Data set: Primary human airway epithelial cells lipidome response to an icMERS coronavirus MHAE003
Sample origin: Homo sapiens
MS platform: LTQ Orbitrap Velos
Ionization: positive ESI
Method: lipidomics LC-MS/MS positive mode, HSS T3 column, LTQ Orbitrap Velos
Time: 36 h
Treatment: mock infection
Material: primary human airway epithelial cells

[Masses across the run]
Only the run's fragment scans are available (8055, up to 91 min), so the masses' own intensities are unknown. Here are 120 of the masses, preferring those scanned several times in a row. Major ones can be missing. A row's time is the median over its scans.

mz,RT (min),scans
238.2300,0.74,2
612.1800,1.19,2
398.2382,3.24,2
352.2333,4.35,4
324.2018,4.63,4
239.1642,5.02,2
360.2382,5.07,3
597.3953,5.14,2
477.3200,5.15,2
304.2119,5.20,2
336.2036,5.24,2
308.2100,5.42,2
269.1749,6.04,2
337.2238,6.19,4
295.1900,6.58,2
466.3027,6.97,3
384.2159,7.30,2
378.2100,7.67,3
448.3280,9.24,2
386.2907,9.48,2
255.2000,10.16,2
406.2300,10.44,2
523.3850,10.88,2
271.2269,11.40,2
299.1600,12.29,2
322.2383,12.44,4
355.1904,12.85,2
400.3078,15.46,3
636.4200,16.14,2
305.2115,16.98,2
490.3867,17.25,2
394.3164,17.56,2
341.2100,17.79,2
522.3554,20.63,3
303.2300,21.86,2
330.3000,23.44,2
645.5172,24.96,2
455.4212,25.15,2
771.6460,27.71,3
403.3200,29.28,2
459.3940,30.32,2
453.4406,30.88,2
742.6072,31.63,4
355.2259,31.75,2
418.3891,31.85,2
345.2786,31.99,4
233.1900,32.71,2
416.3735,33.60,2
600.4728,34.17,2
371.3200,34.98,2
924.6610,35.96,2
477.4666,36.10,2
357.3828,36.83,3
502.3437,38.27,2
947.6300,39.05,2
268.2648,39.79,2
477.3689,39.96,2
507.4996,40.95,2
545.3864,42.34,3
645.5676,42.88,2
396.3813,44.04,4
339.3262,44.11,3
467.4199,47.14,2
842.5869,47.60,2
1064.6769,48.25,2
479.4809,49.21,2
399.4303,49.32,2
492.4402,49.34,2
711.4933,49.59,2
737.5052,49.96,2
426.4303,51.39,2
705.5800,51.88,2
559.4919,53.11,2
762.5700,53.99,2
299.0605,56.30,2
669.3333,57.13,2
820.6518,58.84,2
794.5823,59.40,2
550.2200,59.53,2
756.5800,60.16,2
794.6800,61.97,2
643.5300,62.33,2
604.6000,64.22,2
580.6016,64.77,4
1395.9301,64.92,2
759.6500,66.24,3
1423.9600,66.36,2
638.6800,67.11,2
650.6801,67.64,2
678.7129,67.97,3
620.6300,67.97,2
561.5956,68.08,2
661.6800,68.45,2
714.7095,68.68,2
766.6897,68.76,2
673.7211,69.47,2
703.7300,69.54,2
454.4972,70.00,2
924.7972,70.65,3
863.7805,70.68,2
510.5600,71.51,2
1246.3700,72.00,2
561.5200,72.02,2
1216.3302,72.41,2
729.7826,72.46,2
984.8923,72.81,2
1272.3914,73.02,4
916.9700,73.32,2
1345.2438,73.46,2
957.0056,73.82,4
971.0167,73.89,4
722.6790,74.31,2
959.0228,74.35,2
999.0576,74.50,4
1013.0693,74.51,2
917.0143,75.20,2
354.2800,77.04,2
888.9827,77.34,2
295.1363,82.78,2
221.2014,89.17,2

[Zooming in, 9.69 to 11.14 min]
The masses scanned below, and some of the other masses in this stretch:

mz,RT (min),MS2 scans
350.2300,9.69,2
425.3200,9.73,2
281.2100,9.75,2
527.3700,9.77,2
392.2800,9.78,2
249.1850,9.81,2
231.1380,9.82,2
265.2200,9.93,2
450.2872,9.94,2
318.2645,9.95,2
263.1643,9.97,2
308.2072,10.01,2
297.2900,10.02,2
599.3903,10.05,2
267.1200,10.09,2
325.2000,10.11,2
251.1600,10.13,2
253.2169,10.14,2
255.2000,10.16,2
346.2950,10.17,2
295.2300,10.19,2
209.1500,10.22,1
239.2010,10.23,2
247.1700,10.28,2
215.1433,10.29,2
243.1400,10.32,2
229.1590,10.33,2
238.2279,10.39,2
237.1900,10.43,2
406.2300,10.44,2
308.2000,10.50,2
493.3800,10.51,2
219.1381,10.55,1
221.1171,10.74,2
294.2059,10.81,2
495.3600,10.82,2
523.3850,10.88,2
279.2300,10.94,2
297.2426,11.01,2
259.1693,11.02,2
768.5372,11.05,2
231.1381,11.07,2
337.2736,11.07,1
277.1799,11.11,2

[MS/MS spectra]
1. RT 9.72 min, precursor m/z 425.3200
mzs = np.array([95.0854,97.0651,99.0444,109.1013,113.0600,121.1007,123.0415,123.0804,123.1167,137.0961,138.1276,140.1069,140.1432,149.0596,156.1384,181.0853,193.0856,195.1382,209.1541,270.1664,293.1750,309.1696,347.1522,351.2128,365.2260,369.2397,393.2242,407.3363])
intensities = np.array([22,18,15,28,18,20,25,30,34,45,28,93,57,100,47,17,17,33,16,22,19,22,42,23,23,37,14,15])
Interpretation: Fragments with one fitting formula: 140.1432 C9H18N+, 138.1276 C9H16N+, 123.1167 C9H15+, 109.1013 C8H13+, 95.0854 C7H11+.

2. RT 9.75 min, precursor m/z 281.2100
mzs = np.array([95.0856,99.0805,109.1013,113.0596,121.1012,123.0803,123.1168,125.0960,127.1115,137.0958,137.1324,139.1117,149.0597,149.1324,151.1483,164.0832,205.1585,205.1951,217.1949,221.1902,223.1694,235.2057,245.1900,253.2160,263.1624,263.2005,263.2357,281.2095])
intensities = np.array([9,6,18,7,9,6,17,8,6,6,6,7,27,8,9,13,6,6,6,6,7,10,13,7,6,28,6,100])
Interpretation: The ion is C17H29O3+.

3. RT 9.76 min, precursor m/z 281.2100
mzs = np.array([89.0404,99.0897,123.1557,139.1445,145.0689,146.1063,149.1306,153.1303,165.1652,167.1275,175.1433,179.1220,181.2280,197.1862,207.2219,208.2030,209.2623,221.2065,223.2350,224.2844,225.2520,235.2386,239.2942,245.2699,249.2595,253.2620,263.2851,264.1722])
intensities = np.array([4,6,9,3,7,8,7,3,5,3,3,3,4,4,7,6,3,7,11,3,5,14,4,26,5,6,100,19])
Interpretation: The ion is C17H29O3+. A better scan would help confirm this. Some main peaks are unassigned, so the spectrum may be mixed.

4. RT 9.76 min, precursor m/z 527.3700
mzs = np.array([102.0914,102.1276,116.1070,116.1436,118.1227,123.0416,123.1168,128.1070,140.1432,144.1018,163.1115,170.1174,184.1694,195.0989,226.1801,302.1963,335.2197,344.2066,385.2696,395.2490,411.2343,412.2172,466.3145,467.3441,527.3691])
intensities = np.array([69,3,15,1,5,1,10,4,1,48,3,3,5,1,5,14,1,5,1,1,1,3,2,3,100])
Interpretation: Fragment formulas: 302.1963 C15H28NO5+, 184.1694 C11H22NO+, 144.1018 C7H14NO2+, 123.1168 C9H15+, 116.1070 C6H14NO+, 102.0914 C5H12NO+. C28H51N2O7+; most likely C28H50N2O7 as [M+H]+. No structure assigned.
Candidates for C28H50N2O7 [M+H]+, with the chance of each: CC(=O)OCCN1C(C)(C)CC(OC(=O)CCC(=O)OC2CC(C)(C)N(CCO)C(C)(C)C2)CC1(C)C (in silico): 13%; none of these: 87%

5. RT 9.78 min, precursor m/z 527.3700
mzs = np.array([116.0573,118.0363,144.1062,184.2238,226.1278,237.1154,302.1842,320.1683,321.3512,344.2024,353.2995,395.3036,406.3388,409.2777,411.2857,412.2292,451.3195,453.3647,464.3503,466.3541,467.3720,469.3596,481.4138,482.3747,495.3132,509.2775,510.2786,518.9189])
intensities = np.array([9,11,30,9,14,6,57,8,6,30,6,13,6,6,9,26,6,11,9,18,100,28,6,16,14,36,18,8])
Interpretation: The ion is C28H51N2O7+. A better scan would help confirm this.

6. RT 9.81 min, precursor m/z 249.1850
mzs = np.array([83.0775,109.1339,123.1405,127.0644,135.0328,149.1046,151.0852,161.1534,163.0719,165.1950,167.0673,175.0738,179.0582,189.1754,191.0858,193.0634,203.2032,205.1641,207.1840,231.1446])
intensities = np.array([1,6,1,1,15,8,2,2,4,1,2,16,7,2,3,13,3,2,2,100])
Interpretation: The ion is C16H25O2+. A better scan would help confirm this. Some main peaks are unassigned, so the spectrum may be mixed.

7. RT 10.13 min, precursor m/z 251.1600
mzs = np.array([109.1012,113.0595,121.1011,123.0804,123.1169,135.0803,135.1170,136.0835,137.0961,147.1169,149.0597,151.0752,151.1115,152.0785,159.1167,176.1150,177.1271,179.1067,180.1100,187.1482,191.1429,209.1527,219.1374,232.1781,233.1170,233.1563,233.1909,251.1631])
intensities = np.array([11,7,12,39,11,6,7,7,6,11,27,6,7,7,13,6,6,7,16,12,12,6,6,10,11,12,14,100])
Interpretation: Fragments with one fitting formula: 123.1169 C9H15+, 109.1012 C8H13+.

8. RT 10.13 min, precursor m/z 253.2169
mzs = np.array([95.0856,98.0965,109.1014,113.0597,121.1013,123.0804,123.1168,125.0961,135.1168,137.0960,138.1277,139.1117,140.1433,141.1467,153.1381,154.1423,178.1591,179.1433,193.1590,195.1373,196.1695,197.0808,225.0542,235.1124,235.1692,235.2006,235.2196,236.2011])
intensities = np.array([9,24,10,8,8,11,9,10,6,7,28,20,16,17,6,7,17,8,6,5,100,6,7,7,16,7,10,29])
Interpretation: Fragments with one fitting formula: 135.1168 C10H15+, 123.1168 C9H15+, 121.1013 C9H13+, 109.1014 C8H13+, 95.0856 C7H11+.

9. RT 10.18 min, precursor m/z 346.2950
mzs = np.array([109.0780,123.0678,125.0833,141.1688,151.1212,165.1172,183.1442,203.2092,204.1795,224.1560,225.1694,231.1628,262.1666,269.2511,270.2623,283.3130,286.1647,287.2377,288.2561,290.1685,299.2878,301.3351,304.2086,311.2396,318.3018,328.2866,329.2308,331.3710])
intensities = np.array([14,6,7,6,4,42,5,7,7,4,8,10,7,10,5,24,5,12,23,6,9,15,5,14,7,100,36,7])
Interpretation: Neutral losses: H2O to 328.2866. Best ion formula, uncertain: C19H40NO4+. Some main peaks are unassigned, so the spectrum may be mixed.

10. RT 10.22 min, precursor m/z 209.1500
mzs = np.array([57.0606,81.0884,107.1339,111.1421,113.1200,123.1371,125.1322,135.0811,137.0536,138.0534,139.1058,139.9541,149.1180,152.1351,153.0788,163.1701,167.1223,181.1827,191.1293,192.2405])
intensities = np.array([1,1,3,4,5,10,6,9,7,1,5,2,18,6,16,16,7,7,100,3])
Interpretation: Fragments with one fitting formula: 149.1180 C7H17O3+, 125.1322 C9H17+.

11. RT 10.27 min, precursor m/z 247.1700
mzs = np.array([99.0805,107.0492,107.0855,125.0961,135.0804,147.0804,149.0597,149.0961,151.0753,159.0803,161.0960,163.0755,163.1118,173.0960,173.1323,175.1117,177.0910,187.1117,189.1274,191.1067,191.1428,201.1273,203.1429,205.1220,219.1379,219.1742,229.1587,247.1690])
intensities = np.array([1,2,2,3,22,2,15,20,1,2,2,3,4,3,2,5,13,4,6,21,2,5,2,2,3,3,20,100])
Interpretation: The ion is C16H23O2+.

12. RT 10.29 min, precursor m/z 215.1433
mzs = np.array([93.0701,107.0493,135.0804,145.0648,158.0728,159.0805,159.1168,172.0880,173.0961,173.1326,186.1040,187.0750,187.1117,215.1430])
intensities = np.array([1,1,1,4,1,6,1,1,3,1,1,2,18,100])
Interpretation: The ion is C15H19O+.

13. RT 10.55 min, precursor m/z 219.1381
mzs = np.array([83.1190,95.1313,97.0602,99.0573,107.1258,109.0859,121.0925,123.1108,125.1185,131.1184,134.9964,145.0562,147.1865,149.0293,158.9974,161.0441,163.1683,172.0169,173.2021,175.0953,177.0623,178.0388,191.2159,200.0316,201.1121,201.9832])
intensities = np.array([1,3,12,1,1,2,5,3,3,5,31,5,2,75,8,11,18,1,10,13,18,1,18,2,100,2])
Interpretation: Best ion formula, uncertain: C14H19O2+. A better scan would help confirm this. Some main peaks are unassigned, so the spectrum may be mixed.

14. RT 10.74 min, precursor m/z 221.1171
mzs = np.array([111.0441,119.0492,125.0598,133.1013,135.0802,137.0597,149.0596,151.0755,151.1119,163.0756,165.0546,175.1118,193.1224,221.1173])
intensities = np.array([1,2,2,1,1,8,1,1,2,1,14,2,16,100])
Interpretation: The ion is C13H17O3+.

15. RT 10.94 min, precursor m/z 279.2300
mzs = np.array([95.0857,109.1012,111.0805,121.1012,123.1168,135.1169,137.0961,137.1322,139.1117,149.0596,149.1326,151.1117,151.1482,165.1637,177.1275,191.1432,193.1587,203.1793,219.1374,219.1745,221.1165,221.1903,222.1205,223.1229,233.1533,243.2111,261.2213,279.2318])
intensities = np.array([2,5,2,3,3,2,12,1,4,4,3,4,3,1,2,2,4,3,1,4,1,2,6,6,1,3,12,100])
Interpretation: The ion is C18H31O2+.

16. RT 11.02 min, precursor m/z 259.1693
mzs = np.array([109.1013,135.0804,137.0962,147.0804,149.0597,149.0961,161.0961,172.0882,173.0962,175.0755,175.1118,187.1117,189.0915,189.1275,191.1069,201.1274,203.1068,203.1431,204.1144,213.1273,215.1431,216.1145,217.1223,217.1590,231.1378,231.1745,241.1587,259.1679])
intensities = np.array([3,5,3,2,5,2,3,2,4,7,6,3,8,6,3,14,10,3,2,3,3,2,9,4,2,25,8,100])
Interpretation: The ion is C17H23O2+.

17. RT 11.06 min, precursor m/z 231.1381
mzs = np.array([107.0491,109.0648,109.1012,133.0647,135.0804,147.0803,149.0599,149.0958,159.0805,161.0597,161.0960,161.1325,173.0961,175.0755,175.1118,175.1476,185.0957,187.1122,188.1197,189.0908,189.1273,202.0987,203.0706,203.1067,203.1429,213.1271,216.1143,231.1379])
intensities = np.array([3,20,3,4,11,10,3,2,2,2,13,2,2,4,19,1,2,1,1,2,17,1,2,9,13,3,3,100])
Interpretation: Assigned product ions: 175.1118 C12H15O+, 109.0648 C7H9O+. The ion is C15H19O2+.

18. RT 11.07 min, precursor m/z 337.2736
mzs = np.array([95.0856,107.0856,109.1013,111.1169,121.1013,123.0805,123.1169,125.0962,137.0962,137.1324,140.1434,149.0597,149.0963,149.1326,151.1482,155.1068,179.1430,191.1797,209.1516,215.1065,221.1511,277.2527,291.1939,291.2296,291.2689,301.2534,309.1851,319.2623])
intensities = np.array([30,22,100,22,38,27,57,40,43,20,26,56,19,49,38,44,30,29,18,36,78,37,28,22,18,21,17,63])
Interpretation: Neutral losses: H2O to 319.2623, 2 H2O to 301.2534, CH2O2 to 291.2689, C2H4O2 to 277.2527. Fragments with one fitting formula: 151.1482 C11H19+, 149.1326 C11H17+, 123.1169 C9H15+, 121.1013 C9H13+, 109.1013 C8H13+.

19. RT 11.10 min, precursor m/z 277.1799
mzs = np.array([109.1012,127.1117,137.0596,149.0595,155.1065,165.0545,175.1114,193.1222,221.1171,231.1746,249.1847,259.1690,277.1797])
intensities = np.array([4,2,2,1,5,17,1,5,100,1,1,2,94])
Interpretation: The ion is C17H25O3+.

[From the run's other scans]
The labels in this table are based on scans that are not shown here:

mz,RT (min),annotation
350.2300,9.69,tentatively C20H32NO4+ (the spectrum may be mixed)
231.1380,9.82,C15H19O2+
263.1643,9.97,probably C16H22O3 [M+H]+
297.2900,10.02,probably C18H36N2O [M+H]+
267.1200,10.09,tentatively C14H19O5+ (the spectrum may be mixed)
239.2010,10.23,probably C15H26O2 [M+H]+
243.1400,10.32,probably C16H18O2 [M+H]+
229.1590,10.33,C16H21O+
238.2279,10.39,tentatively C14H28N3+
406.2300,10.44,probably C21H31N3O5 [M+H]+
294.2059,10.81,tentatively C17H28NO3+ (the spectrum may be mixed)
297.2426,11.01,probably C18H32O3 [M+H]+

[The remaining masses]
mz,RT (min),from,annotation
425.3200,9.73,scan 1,unassigned
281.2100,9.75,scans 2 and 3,C17H29O3+
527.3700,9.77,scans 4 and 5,probably C28H50N2O7 [M+H]+
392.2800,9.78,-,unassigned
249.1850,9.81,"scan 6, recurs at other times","probably C16H25O2+ (the spectrum may be mixed) (perhaps background, or a peak's tail)"
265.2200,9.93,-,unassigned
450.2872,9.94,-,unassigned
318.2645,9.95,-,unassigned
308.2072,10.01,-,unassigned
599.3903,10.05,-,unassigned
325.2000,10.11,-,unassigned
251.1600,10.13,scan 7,unassigned
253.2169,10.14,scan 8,unassigned
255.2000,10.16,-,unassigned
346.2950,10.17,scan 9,tentatively C19H40NO4+ (the spectrum may be mixed)
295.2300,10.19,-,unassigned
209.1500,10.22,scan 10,unassigned
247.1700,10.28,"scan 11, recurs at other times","C16H23O2+ (perhaps background, or a peak's tail)"
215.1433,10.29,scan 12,C15H19O+
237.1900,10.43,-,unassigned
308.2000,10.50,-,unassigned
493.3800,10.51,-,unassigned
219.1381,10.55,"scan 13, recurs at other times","tentatively C14H19O2+ (the spectrum may be mixed) (perhaps background, or a peak's tail)"
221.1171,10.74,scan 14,C13H17O3+
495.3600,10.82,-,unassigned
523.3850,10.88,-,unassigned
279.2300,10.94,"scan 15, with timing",probably [M+H-H2O]+ of the molecule that gives 297.2426 (C18H32O3)
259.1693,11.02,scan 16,C17H23O2+
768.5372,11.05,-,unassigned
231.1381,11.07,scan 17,C15H19O2+
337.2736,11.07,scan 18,unassigned
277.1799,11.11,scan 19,C17H25O3+

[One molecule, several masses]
- At 11.01 min, 2 masses probably come from one molecule, C18H32O3: 297.2426 [M+H]+ and 279.2300 [M+H-H2O]+.